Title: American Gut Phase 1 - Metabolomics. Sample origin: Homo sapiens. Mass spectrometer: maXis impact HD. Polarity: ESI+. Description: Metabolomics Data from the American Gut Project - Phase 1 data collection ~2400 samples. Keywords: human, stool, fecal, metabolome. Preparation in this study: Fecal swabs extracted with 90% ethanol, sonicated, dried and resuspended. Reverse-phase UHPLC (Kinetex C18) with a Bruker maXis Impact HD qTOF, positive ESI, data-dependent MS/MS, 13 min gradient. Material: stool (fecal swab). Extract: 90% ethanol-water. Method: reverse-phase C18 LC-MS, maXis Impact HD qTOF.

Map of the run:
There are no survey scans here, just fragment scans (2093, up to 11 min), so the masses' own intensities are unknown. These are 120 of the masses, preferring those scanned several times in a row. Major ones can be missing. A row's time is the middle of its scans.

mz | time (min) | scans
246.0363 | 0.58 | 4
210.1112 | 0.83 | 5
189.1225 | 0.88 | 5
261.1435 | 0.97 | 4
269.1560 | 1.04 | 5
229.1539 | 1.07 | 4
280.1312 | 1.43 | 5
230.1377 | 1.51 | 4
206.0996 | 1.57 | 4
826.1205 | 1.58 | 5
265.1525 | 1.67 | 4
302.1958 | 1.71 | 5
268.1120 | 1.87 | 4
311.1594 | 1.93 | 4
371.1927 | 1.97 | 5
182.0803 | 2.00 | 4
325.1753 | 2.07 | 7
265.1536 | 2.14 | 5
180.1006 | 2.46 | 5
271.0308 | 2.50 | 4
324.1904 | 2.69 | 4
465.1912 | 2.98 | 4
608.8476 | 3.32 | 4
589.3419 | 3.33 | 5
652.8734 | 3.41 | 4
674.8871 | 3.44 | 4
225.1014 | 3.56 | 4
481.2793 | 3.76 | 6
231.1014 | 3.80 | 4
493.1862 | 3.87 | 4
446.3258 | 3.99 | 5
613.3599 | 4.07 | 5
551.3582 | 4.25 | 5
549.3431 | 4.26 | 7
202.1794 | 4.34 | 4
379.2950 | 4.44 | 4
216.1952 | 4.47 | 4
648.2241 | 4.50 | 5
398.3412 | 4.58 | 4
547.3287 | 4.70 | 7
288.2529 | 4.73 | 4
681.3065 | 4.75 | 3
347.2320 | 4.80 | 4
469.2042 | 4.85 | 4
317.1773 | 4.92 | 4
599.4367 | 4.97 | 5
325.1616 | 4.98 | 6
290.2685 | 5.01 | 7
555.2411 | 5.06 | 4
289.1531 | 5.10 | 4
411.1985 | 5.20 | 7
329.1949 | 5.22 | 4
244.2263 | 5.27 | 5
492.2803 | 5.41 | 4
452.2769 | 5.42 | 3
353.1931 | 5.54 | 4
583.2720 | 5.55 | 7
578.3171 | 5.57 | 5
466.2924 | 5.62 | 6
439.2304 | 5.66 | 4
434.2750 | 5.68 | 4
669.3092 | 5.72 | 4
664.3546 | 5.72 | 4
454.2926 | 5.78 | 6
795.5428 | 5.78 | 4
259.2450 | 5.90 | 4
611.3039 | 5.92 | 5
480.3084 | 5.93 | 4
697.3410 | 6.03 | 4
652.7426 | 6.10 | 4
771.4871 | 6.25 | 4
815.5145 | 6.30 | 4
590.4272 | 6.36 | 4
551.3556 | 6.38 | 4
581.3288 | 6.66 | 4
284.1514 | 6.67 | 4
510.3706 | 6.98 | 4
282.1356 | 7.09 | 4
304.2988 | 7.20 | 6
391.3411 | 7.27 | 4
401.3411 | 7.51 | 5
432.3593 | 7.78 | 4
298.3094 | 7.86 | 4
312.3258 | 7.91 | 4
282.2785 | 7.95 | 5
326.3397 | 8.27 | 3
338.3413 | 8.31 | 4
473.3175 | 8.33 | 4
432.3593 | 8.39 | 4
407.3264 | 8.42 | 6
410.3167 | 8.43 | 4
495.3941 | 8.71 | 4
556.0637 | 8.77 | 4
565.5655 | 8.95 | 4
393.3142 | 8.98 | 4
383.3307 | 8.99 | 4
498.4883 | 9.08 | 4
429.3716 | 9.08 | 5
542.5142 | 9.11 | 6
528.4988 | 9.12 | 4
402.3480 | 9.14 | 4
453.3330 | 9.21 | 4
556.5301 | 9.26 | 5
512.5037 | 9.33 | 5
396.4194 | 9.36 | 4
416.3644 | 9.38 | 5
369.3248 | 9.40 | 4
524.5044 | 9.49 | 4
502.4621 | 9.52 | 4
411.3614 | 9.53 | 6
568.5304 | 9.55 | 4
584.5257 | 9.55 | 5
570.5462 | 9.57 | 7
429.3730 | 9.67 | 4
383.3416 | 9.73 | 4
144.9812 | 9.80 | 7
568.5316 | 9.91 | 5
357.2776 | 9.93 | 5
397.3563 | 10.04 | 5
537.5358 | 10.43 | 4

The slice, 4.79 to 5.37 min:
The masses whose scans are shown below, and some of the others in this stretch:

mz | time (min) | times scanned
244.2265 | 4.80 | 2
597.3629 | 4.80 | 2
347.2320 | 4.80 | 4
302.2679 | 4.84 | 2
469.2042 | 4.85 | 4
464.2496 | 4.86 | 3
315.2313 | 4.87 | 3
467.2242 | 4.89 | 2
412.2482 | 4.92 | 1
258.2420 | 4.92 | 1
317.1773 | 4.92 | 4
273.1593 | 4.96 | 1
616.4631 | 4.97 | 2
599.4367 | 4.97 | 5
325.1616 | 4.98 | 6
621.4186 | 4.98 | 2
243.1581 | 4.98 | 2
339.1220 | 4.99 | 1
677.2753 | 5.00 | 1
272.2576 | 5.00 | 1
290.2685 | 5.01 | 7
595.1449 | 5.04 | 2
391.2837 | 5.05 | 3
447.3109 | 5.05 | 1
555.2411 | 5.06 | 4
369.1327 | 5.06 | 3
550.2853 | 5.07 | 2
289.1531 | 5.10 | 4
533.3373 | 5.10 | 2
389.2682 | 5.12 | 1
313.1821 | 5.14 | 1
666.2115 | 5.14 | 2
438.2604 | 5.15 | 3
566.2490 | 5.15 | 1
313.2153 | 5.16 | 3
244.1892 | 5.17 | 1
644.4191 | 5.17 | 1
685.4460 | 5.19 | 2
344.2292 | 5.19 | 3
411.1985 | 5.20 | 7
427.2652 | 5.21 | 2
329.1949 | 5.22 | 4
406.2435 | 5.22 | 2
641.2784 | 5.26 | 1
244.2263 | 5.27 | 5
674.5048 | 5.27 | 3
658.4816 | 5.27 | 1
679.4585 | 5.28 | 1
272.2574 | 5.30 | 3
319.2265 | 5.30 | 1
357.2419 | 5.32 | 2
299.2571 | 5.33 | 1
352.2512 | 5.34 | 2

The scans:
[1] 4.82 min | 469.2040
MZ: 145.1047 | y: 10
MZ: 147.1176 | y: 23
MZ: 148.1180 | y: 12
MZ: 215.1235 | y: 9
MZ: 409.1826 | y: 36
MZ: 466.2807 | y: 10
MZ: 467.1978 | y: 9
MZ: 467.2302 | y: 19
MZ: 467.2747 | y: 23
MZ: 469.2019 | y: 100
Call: Tentative composition C21H34NaO10+. This scan alone may not settle the call.

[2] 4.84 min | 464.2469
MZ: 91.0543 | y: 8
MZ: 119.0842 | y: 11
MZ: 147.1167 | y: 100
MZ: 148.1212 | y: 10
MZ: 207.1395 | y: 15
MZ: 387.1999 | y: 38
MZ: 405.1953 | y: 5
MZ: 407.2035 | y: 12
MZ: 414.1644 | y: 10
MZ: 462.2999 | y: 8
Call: Likely formula C21H34O10 ([M+NH4]+, ion C21H38NO10+). This scan alone may not settle the call. Estimated probability 0.85.
Peak formulas, by exact mass:
387.1999 C19H31O8+ (loss of C2H7NO2)
147.1167 C11H15+
119.0842 C9H11+
91.0543 C7H7+

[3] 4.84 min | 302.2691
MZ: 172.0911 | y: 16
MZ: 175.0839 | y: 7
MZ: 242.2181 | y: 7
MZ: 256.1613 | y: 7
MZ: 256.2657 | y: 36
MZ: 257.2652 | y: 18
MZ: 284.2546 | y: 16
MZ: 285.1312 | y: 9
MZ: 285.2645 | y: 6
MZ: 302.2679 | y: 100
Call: Tentative composition C17H36NO3+.

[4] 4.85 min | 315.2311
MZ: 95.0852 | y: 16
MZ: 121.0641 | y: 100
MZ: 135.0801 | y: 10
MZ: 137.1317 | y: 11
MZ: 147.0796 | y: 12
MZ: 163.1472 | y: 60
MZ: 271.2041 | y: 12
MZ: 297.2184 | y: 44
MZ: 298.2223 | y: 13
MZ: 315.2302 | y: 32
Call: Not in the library, but it fragments like Methandrostenolone (CC12C=CC(=O)C=C1CCC1C2CCC2(C)C1CCC2(C)O) offset by +14.0157 = +CH2. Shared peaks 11, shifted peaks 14. So [M+H]+ of C21H30O2. Likely change: one more CH2 (methylated form or homolog). Treat the relationship as a lead only.
Peak formulas, by exact mass:
315.2302 C21H31O2+ (precursor)
297.2184 C21H29O+ (loss of H2O)
163.1472 C12H19+
147.0796 C10H11O+
137.1317 C10H17+
135.0801 C9H11O+
121.0641 C8H9O+
95.0852 C7H11+

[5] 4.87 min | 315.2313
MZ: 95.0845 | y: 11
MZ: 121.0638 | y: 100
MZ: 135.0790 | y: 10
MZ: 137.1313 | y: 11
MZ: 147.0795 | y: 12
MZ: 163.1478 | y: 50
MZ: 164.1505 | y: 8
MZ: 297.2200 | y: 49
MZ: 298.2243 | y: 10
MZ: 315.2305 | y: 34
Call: Likely formula C21H30O2 ([M+H]+, ion C21H31O2+). Estimated probability 0.99. Class: Steroids and steroid derivatives.
Peak formulas, by exact mass:
315.2305 C21H31O2+ (precursor)
297.2200 C21H29O+ (loss of H2O)
163.1478 C12H19+
147.0795 C10H11O+
137.1313 C10H17+
135.0790 C9H11O+
121.0638 C8H9O+
95.0845 C7H11+
Ranked candidates for C21H30O2 [M+H]+:
11% CC(O)C1CCC2C3CCC4=CC(=O)C=CC4(C)C3CCC12C (in silico)
6% CCC1(O)CCC2C3CCC4=CC(=O)C=CC4(C)C3CCC21C
83% not listed

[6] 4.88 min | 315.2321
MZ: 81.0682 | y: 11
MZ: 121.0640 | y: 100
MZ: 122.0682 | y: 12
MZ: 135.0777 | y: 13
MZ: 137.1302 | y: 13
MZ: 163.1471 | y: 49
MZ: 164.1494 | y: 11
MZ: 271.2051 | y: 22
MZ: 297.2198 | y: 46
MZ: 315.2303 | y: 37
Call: Likely formula C21H30O2 ([M+H]+, ion C21H31O2+). Estimated probability 0.96. Class: Steroids and steroid derivatives.
Peak formulas, by exact mass:
315.2303 C21H31O2+ (precursor)
297.2198 C21H29O+ (loss of H2O)
271.2051 C19H27O+ (loss of C2H4O)
163.1471 C12H19+
121.0640 C8H9O+
81.0682 C6H9+
Ranked candidates for C21H30O2 [M+H]+:
11% CC(O)C1CCC2C3CCC4=CC(=O)C=CC4(C)C3CCC12C (in silico)
6% CCC1(O)CCC2C3CCC4=CC(=O)C=CC4(C)C3CCC21C
83% not listed

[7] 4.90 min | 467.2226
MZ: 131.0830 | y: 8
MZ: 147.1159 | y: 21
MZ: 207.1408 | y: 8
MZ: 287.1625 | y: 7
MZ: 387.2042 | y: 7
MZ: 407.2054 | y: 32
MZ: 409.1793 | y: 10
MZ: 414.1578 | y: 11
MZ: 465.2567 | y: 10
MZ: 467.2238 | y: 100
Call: Tentative composition C22H36NaO9+. This scan alone may not settle the call.

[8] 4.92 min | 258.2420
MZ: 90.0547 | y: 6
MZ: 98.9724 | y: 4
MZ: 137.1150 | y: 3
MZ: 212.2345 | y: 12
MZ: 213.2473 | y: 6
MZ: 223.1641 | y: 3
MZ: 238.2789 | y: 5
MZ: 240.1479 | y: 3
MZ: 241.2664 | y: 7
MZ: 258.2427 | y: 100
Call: Likely formula C15H31NO2 ([M+H]+, ion C15H32NO2+).

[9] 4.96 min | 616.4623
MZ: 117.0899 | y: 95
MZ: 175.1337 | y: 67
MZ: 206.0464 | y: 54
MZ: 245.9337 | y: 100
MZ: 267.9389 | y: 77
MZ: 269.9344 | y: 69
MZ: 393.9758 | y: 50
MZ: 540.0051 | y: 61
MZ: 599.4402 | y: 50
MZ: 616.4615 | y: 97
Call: Tentative composition C30H66NO11+. This scan alone may not settle the call. Much of the strong signal is not assigned to this ion.

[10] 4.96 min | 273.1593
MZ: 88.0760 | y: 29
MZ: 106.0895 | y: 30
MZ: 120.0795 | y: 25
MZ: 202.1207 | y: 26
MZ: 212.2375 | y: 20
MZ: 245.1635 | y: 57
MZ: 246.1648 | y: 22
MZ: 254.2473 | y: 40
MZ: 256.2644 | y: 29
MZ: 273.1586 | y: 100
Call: Tentative composition C16H21N2O2+.

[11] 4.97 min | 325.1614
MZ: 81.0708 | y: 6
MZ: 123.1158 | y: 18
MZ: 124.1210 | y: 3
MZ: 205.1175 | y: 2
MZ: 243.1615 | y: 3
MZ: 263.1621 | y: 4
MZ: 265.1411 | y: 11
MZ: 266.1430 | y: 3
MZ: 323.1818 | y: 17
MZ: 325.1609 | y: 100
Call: Likely formula C15H26O6 ([M+Na]+, ion C15H26NaO6+). Estimated probability 0.95.
Peak formulas, by exact mass:
325.1609 C15H26NaO6+ (precursor)
263.1621 C14H24NaO3+ (loss of CH2O3)
205.1175 C11H18NaO2+
123.1158 C9H15+
81.0708 C6H9+
Ranked candidates for C15H26O6 [M+Na]+:
8% 2,2-bis(acetyloxymethyl)heptyl acetate, CCCCCC(COC(C)=O)(COC(C)=O)COC(C)=O
8% (3,6-diacetyloxy-2,4-dimethylheptyl) acetate, CC(=O)OCC(C)C(OC(C)=O)C(C)CC(C)OC(C)=O
84% not listed

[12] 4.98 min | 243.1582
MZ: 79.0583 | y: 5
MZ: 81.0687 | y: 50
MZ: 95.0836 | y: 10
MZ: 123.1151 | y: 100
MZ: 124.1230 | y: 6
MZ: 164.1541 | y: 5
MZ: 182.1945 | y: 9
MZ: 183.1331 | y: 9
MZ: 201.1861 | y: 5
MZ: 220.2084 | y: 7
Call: Likely formula C13H22O4 ([M+H]+, ion C13H23O4+). This scan alone may not settle the call. Estimated probability 0.88.
Peak formulas, by exact mass:
123.1151 C9H15+
81.0687 C6H9+

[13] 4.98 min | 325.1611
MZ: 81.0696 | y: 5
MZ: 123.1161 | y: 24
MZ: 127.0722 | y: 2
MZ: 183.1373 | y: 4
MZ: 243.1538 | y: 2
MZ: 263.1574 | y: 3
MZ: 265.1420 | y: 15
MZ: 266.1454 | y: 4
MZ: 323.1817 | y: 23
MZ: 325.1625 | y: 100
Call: Likely formula C15H26O6 ([M+Na]+, ion C15H26NaO6+). Estimated probability 0.94.
Peak formulas, by exact mass:
325.1625 C15H26NaO6+ (precursor)
265.1420 C15H21O4+
243.1538 C11H24NaO4+ (loss of C4H2O2)
183.1373 C11H19O2+
127.0722 C5H12NaO2+
123.1161 C9H15+
81.0696 C6H9+
Ranked candidates for C15H26O6 [M+Na]+:
8% 2,2-bis(acetyloxymethyl)heptyl acetate, CCCCCC(COC(C)=O)(COC(C)=O)COC(C)=O
8% (3,6-diacetyloxy-2,4-dimethylheptyl) acetate, CC(=O)OCC(C)C(OC(C)=O)C(C)CC(C)OC(C)=O
84% not listed

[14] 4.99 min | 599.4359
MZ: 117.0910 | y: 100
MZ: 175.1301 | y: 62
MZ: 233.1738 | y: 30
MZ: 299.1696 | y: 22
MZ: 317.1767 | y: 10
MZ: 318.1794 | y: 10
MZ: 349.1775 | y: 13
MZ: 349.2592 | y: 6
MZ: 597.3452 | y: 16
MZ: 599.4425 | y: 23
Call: [M+H]+ of C30H62O11; best candidate, uncertain: PPG (10), CC(O)COC(C)COC(C)COC(C)COC(C)COC(C)COC(C)COC(C)COC(C)COC(C)CO. Estimated probability 0.52. Class: Organooxygen compounds.
Peak formulas, by exact mass:
349.2592 C18H37O6+
299.1696 C12H27O8+
233.1738 C12H25O4+
117.0910 C6H13O2+
Ranked candidates for C30H62O11 [M+H]+:
52% PPG (10), CC(O)COC(C)COC(C)COC(C)COC(C)COC(C)COC(C)COC(C)COC(C)COC(C)CO
19% CC(O)COC(C)COC(C)COC(C)COC(C)COCC(C)OCC(C)OCC(C)OCC(C)OCC(C)O
29% not listed

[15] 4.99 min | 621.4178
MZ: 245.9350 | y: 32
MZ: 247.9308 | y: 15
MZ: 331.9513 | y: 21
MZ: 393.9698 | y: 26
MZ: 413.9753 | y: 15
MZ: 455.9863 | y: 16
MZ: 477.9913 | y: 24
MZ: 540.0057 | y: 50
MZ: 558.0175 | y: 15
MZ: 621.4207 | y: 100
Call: Elutes with scan 14, and the two masses fit one molecule, C30H62O11, as [M+H]+ there and [M+Na]+ here. So this ion is probably C30H62NaO11+.

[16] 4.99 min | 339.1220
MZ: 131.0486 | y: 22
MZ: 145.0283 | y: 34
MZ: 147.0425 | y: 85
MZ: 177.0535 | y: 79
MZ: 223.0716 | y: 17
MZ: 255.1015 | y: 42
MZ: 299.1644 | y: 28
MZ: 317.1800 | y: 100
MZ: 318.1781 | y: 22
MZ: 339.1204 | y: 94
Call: Ion formula C20H19O5+; adduct and structure open. Estimated probability 1.00. Class: Diarylheptanoids.
Peak formulas, by exact mass:
339.1204 C20H19O5+ (precursor)
255.1015 C16H15O3+ (loss of C4H4O2)
177.0535 C10H9O3+
147.0425 C9H7O2+
145.0283 C9H5O2+
131.0486 C9H7O+

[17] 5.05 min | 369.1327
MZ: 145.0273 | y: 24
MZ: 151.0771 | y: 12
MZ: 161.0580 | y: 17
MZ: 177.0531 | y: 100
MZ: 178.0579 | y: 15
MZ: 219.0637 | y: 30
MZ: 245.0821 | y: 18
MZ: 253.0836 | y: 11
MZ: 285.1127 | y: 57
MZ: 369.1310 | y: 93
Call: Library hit: curcumin; C21H20O6; [M+H]+; C(=Cc1ccc(O)c(OC)c1)C(=O)CC(=O)C=Cc1ccc(O)c(OC)c1. Alternative with the same formula: COc1cc(C=CC(=O)C=C(O)C=Cc2ccc(O)c(OC)c2)ccc1O.
Peak formulas, by exact mass:
369.1310 C21H21O6+ (precursor)
285.1127 C17H17O4+ (loss of C4H4O2)
253.0836 C16H13O3+
219.0637 C12H11O4+
177.0531 C10H9O3+
161.0580 C10H9O2+
145.0273 C9H5O2+

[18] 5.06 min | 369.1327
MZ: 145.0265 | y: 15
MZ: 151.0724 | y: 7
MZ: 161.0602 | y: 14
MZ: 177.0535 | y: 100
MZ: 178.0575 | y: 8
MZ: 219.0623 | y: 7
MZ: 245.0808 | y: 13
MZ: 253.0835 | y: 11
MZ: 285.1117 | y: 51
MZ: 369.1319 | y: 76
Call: Putatively curcumin (C21H20O6, [M+H]+): c1(OC)cc(C=CC(=O)CC(=O)C=Cc2ccc(O)c(OC)c2)ccc1O Ambiguous: COc1cc(C=CC(=O)C=C(O)C=Cc2ccc(O)c(OC)c2)ccc1O fits too.
Peak formulas, by exact mass:
369.1319 C21H21O6+ (precursor)
285.1117 C17H17O4+ (loss of C4H4O2)
253.0835 C16H13O3+
245.0808 C14H13O4+
219.0623 C12H11O4+
177.0535 C10H9O3+
161.0602 C10H9O2+
145.0265 C9H5O2+

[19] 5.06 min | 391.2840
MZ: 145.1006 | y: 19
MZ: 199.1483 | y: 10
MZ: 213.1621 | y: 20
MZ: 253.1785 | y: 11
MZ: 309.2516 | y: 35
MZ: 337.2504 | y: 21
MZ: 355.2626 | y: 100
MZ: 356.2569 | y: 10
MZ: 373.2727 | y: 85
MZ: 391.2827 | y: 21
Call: Ion formula C24H39O4+; adduct and structure open. Estimated probability 1.00. Class: Steroids and steroid derivatives.
Peak formulas, by exact mass:
391.2827 C24H39O4+ (precursor)
373.2727 C24H37O3+ (loss of H2O)
355.2626 C24H35O2+ (loss of 2 H2O)
337.2504 C24H33O+ (loss of 3 H2O)
253.1785 C15H25O3+
213.1621 C16H21+
199.1483 C15H19+
145.1006 C11H13+
Ranked candidates for C24H38O4 [M+H]+:
10% 12-Ketolithocholic acid, CC(CCC(=O)O)C1CCC2C3CCC4CC(O)CCC4(C)C3CC(=O)C12C
4% 3beta-Hydroxy-11-oxo-5beta-cholan-24-oic Acid, CC(CCC(=O)O)C1CCC2C3CCC4CC(O)CCC4(C)C3C(=O)CC12C
4% 3a,7k-chenodeoxy-cholic-acid, CC(CCC(=O)O)C1CCC2C3C(=O)CC4CC(O)CCC4(C)C3CCC12C
82% not listed

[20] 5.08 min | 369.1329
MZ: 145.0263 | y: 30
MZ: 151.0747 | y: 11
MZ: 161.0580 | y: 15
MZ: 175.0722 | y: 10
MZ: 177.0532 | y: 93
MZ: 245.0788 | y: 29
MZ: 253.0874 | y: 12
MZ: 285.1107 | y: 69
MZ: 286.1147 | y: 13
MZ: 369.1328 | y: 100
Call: Putatively curcumin (C21H20O6, [M+H]+): COc1cc(C=CC(=O)CC(=O)C=Cc2ccc(O)c(OC)c2)ccc1O The isomer COc1ccc(C=CC(=O)CC(=O)C=Cc2cccc(O)c2OC)cc1O fits about as well.
Peak formulas, by exact mass:
369.1328 C21H21O6+ (precursor)
285.1107 C17H17O4+ (loss of C4H4O2)
245.0788 C14H13O4+
177.0532 C10H9O3+
161.0580 C10H9O2+
151.0747 C9H11O2+

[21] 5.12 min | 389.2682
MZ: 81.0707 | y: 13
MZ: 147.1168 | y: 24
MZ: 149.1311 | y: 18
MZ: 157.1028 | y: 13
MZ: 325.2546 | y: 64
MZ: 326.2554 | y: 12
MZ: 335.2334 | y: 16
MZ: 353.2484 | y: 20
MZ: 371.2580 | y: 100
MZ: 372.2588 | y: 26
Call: Likely formula C24H36O4 ([M+H]+, ion C24H37O4+). Estimated probability 0.92.
Peak formulas, by exact mass:
371.2580 C24H35O3+ (loss of H2O)
353.2484 C24H33O2+ (loss of 2 H2O)
335.2334 C24H31O+ (loss of 3 H2O)
149.1311 C11H17+
147.1168 C11H15+
81.0707 C6H9+
Ranked candidates for C24H36O4 [M+H]+:
31% 3,12-Diketocholanic acid, CC(CCC(=O)O)C1CCC2C3CCC4CC(=O)CCC4(C)C3CC(=O)C12C
69% not listed

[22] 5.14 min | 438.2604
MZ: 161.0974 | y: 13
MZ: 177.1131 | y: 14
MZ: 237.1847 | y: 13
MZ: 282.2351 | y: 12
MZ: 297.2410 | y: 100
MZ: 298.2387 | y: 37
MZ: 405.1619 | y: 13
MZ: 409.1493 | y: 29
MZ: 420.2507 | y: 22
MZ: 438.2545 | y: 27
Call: lysophosphatidylethanolamine; LPE 15:1; C20H40NO7P; [M+H]+. Double-bond position and branching are not determined.
Peak formulas, by exact mass:
438.2545 C20H41NO7P+ (precursor)
420.2507 C20H39NO6P+ (loss of H2O)
297.2410 C18H33O3+
237.1847 C15H25O2+

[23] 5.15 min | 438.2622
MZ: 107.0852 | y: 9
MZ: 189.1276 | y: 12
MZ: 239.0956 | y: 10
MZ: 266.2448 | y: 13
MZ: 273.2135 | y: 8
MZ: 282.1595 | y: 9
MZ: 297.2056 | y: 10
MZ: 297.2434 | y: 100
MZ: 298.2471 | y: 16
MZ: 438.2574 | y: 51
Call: Fragments are those of a lysophosphatidylethanolamine. Mass fits LPE 15:1, C20H40NO7P, as [M+H]+.
Peak formulas, by exact mass:
438.2574 C20H41NO7P+ (precursor)
297.2434 C18H33O3+
297.2056 C17H29O4+
266.2448 C17H32NO+
189.1276 C13H17O+
107.0852 C8H11+

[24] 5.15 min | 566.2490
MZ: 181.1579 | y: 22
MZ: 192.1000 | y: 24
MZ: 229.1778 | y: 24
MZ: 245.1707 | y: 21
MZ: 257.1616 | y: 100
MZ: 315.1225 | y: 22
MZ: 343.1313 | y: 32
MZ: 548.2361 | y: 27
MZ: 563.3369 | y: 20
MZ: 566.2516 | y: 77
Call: Mass differences fit H2O to 548.2361. Tentative formulas, best first: C30H36N3O8+, score 0.11. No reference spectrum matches.

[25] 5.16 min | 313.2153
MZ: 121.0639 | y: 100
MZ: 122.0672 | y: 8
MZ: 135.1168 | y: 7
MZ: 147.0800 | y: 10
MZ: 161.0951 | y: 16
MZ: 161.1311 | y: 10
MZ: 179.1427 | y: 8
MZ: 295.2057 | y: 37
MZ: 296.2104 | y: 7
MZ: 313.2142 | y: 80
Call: Likely formula C21H28O2 ([M+H]+, ion C21H29O2+). Estimated probability 0.90.
Peak formulas, by exact mass:
313.2142 C21H29O2+ (precursor)
295.2057 C21H27O+ (loss of H2O)
179.1427 C12H19O+
161.1311 C12H17+
161.0951 C11H13O+
147.0800 C10H11O+
135.1168 C10H15+
121.0639 C8H9O+
Ranked candidates for C21H28O2 [M+H]+:
48% Delta(1)-progesterone, CC(=O)C1CCC2C3CCC4=CC(=O)C=CC4(C)C3CCC12C
5% CCCC12CCC3C(CCC4=CC(=O)C=CC43C)C1CCC2=O
5% 18-hydroxypregna-1,4,20-trien-3-one, C=CC1CCC2C3CCC4=CC(=O)C=CC4(C)C3CCC12CO
42% not listed

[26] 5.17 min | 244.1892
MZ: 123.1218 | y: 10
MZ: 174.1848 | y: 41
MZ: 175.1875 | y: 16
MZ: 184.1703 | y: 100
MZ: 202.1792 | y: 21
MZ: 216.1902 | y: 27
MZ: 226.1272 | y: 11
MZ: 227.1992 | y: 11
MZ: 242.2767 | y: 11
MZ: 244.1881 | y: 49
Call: Tentative composition C13H26NO3+. This scan alone may not settle the call.

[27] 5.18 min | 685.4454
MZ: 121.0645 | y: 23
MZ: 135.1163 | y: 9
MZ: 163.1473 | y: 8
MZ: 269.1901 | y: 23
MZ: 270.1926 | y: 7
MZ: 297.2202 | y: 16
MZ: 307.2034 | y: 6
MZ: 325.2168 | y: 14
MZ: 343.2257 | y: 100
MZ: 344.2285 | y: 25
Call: Ion formula C44H61O6+; adduct and structure open. Estimated probability 0.93. Class: Steroids and steroid derivatives.
Peak formulas, by exact mass:
343.2257 C22H31O3+
325.2168 C22H29O2+
307.2034 C22H27O+
297.2202 C21H29O+
269.1901 C19H25O+
163.1473 C12H19+
135.1163 C10H15+
121.0645 C8H9O+

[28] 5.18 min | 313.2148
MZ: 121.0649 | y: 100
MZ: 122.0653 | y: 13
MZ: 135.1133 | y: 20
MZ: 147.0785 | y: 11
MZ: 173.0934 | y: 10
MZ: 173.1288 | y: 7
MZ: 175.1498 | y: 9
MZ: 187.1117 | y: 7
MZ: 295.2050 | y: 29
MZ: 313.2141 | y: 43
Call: Likely formula C21H28O2 ([M+H]+, ion C21H29O2+). Estimated probability 0.98. Class: Steroids and steroid derivatives.
Peak formulas, by exact mass:
313.2141 C21H29O2+ (precursor)
295.2050 C21H27O+ (loss of H2O)
187.1117 C13H15O+
147.0785 C10H11O+
121.0649 C8H9O+
Ranked candidates for C21H28O2 [M+H]+:
32% Delta(1)-progesterone, CC(=O)C1CCC2C3CCC4=CC(=O)C=CC4(C)C3CCC12C
12% CC1CC2C3CCC4=CC(=O)C=CC4(C)C3CCC2(C)C1C=O
10% 18-hydroxypregna-1,4,20-trien-3-one, C=CC1CCC2C3CCC4=CC(=O)C=CC4(C)C3CCC12CO
46% not listed

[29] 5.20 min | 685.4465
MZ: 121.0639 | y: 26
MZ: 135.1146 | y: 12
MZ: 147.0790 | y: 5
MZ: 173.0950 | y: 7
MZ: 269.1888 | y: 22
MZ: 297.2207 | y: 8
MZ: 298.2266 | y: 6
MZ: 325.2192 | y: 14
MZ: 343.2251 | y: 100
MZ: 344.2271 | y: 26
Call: Ion formula C44H61O6+; adduct and structure open. Estimated probability 0.93. Class: Steroids and steroid derivatives.
Peak formulas, by exact mass:
343.2251 C22H31O3+
297.2207 C21H29O+
269.1888 C19H25O+
173.0950 C12H13O+
147.0790 C10H11O+
121.0639 C8H9O+

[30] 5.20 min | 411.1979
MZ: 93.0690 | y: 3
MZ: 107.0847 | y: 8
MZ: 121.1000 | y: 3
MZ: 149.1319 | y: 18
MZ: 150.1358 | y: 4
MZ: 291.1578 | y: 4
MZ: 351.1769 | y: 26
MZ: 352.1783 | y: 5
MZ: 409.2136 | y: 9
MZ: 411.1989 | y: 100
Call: Likely formula C19H32O8 ([M+Na]+, ion C19H32NaO8+). Estimated probability 0.94. Class: Carboxylic acids and derivatives.
Peak formulas, by exact mass:
411.1989 C19H32NaO8+ (precursor)
351.1769 C17H28NaO6+ (loss of C2H4O2)
291.1578 C17H23O4+
149.1319 C11H17+
121.1000 C9H13+
107.0847 C8H11+
93.0690 C7H9+

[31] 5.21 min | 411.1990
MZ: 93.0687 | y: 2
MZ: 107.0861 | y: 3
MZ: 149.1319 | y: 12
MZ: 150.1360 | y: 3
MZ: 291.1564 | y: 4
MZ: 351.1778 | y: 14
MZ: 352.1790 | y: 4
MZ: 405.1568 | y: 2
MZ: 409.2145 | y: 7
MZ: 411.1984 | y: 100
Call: Likely formula C19H32O8 ([M+Na]+, ion C19H32NaO8+). Estimated probability 0.95. Class: Carboxylic acids and derivatives.
Peak formulas, by exact mass:
411.1984 C19H32NaO8+ (precursor)
149.1319 C11H17+
107.0861 C8H11+
93.0687 C7H9+

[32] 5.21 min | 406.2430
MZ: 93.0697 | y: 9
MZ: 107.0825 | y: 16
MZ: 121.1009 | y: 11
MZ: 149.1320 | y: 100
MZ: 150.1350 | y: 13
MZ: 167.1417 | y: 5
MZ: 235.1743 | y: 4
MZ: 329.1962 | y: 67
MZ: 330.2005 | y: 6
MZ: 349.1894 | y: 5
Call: Comes out with scan 30, and the two masses fit one molecule, C19H32O8, as [M+Na]+ there and [M+NH4]+ here. So this ion is probably C19H36NO8+.
Peak formulas, by exact mass:
329.1962 C17H29O6+ (loss of C2H7NO2)
167.1417 C11H19O+
149.1320 C11H17+
121.1009 C9H13+
93.0697 C7H9+

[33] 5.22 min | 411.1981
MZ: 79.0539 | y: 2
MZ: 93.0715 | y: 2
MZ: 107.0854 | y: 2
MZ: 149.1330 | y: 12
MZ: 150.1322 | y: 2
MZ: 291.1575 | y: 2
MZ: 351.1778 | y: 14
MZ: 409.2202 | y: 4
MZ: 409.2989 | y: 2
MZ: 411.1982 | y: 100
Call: Likely formula C19H32O8 ([M+Na]+, ion C19H32NaO8+). Estimated probability 0.94. Class: Carboxylic acids and derivatives.
Peak formulas, by exact mass:
411.1982 C19H32NaO8+ (precursor)
149.1330 C11H17+
107.0854 C8H11+
79.0539 C6H7+

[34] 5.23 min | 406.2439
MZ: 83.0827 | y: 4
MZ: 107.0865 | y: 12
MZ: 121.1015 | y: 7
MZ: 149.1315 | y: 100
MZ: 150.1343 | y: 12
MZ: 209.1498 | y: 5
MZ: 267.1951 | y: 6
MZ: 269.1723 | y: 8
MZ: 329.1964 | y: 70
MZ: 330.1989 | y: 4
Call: Appears at about the same time as scan 30, and the two masses fit one molecule, C19H32O8, as [M+Na]+ there and [M+NH4]+ here. That would make the ion C19H36NO8+.
Peak formulas, by exact mass:
329.1964 C17H29O6+ (loss of C2H7NO2)
269.1723 C15H25O4+
267.1951 C16H27O3+
149.1315 C11H17+
121.1015 C9H13+

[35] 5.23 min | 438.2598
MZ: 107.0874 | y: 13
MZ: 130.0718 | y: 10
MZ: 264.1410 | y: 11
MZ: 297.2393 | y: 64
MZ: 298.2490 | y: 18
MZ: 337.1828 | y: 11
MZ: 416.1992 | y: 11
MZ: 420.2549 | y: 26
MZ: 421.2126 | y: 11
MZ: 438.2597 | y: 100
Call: lysophosphatidylethanolamine; LPE 15:1; C20H40NO7P; [M+H]+.
Peak formulas, by exact mass:
438.2597 C20H41NO7P+ (precursor)
297.2393 C18H33O3+

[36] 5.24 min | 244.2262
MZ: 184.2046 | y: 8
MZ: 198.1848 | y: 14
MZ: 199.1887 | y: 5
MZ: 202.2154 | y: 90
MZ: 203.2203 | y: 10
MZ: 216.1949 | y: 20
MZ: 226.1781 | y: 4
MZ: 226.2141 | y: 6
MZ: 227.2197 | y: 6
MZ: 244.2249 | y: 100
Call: Likely formula C14H29NO2 ([M+H]+, ion C14H30NO2+). Estimated probability 0.92.
Peak formulas, by exact mass:
244.2249 C14H30NO2+ (precursor)
226.2141 C14H28NO+ (loss of H2O)
216.1949 C12H26NO2+ (loss of C2H4)
202.2154 C12H28NO+ (loss of C2H2O)
198.1848 C12H24NO+ (loss of C2H6O)
184.2046 C12H26N+ (loss of C2H4O2)

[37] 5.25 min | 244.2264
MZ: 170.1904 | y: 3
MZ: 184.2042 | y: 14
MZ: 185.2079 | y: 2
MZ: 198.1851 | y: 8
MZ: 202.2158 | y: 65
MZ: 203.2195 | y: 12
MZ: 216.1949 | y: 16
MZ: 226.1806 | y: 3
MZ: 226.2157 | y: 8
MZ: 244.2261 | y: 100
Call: Ion formula C14H30NO2+; adduct and structure open. Estimated probability 1.00.
Peak formulas, by exact mass:
244.2261 C14H30NO2+ (precursor)
226.2157 C14H28NO+ (loss of H2O)
216.1949 C12H26NO2+ (loss of C2H4)
202.2158 C12H28NO+ (loss of C2H2O)
198.1851 C12H24NO+ (loss of C2H6O)
184.2042 C12H26N+ (loss of C2H4O2)
170.1904 C11H24N+ (loss of C3H6O2)

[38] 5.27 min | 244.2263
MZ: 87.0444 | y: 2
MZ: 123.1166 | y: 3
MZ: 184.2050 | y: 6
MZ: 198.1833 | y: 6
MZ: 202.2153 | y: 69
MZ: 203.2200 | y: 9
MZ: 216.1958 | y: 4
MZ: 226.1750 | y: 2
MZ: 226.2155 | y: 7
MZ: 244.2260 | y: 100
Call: Likely formula C14H29NO2 ([M+H]+, ion C14H30NO2+). Estimated probability 0.96. Class: Carboxylic acids and derivatives.
Peak formulas, by exact mass:
244.2260 C14H30NO2+ (precursor)
226.2155 C14H28NO+ (loss of H2O)
216.1958 C12H26NO2+ (loss of C2H4)
202.2153 C12H28NO+ (loss of C2H2O)
198.1833 C12H24NO+ (loss of C2H6O)
184.2050 C12H26N+ (loss of C2H4O2)
123.1166 C9H15+
Ranked candidates for C14H29NO2 [M+H]+:
21% CCCCCCCCCCN(CCO)C(C)=O (in silico)
79% not listed

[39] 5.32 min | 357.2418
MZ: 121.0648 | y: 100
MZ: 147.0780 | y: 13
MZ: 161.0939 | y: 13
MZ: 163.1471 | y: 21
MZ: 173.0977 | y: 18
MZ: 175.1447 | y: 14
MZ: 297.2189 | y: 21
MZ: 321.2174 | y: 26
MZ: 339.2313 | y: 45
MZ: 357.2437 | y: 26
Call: Likely formula C23H32O3 ([M+H]+, ion C23H33O3+). Estimated probability 0.80.
Peak formulas, by exact mass:
357.2437 C23H33O3+ (precursor)
339.2313 C23H31O2+ (loss of H2O)
321.2174 C23H29O+ (loss of 2 H2O)
297.2189 C21H29O+ (loss of C2H4O2)
163.1471 C12H19+
121.0648 C8H9O+
Ranked candidates for C23H32O3 [M+H]+:
14% CCC12CCC3C4CCC(=O)C=C4C(CO)CC3C1CCC21C=CCO1
7% CCCCOC1CC2C(CCC3(C)C(=O)CCC23)C2(C)C=CC(=O)C=C12
3% COc1ccc2c(c1)CCC1C2CCC2(C)C(O)C3CC12CCC3(C)O
76% not listed

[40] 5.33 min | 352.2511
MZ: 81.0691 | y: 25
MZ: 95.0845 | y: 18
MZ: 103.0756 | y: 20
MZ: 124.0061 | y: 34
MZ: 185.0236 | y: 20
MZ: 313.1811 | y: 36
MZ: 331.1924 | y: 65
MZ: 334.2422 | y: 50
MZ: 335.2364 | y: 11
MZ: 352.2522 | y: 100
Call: Tentative composition C17H38NO4S+.

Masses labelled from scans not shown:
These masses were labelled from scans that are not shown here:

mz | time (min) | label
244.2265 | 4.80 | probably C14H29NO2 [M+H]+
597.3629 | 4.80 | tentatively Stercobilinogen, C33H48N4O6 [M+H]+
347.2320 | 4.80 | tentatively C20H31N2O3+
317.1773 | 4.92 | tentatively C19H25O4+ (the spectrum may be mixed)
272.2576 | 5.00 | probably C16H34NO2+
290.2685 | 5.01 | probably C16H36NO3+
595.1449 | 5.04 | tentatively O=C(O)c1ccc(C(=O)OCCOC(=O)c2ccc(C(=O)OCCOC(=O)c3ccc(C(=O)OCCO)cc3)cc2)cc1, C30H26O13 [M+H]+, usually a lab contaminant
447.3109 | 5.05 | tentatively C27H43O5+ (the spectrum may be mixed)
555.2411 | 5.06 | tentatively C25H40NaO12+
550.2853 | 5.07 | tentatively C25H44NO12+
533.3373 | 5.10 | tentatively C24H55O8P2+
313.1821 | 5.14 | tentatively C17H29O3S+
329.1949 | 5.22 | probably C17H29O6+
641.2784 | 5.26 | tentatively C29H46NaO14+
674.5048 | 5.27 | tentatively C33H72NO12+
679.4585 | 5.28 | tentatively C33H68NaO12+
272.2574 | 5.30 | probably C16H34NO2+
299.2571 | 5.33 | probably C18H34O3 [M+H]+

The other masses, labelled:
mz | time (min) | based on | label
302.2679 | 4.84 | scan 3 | tentatively C17H36NO3+
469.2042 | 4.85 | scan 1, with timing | probably [M+Na]+ of the molecule that gives 464.2496 (C21H34O10)
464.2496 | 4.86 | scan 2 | probably C21H34O10 [M+NH4]+
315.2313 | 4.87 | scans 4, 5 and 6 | probably C21H30O2 [M+H]+
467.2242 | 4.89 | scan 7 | tentatively C22H36NaO9+
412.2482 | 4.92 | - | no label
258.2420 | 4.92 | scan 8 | probably C15H31NO2 [M+H]+
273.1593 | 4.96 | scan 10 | tentatively C16H21N2O2+
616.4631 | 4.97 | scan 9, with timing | probably [M+NH4]+ of the molecule that gives 599.4367 (tentatively PPG (10)), usually a lab contaminant
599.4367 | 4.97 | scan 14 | tentatively PPG (10), C30H62O11 [M+H]+, usually a lab contaminant
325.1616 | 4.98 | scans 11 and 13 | probably C15H26O6 [M+Na]+
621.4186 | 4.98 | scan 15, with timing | probably [M+Na]+ of the molecule that gives 599.4367 (tentatively PPG (10)), usually a lab contaminant
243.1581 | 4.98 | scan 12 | probably C13H22O4 [M+H]+
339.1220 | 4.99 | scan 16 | C20H19O5+
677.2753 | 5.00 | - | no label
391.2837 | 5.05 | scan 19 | C24H39O4+
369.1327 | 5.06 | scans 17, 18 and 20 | putatively curcumin or an isomer, C21H20O6 [M+H]+
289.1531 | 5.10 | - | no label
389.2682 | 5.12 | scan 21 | probably C24H36O4 [M+H]+
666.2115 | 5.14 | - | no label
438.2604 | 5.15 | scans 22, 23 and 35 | LPE 15:1, C20H40NO7P [M+H]+
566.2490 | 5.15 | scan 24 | no label
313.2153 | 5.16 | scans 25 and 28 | probably C21H28O2 [M+H]+
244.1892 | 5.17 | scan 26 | tentatively C13H26NO3+
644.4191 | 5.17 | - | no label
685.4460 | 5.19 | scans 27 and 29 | C44H61O6+
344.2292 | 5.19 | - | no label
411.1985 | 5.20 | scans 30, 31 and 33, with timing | probably [M+Na]+ of the molecule that gives 406.2435 (C19H32O8)
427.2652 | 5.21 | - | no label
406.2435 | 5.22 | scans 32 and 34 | probably C19H32O8 [M+NH4]+
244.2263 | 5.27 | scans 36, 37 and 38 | probably C14H29NO2 [M+H]+
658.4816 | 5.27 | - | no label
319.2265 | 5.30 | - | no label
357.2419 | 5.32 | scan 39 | probably C23H32O3 [M+H]+
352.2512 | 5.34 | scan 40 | tentatively C17H38NO4S+

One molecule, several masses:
- At 4.86 min, 2 masses probably come from one molecule, C21H34O10: 464.2496 [M+NH4]+ and 469.2042 [M+Na]+.
- At 4.97 min, 3 masses probably come from one molecule, tentatively PPG (10) (C30H62O11), usually a lab contaminant: 599.4367 [M+H]+, 621.4186 [M+Na]+ and 616.4631 [M+NH4]+.
- At 5.22 min, 2 masses probably come from one molecule, C19H32O8: 406.2435 [M+NH4]+ and 411.1985 [M+Na]+.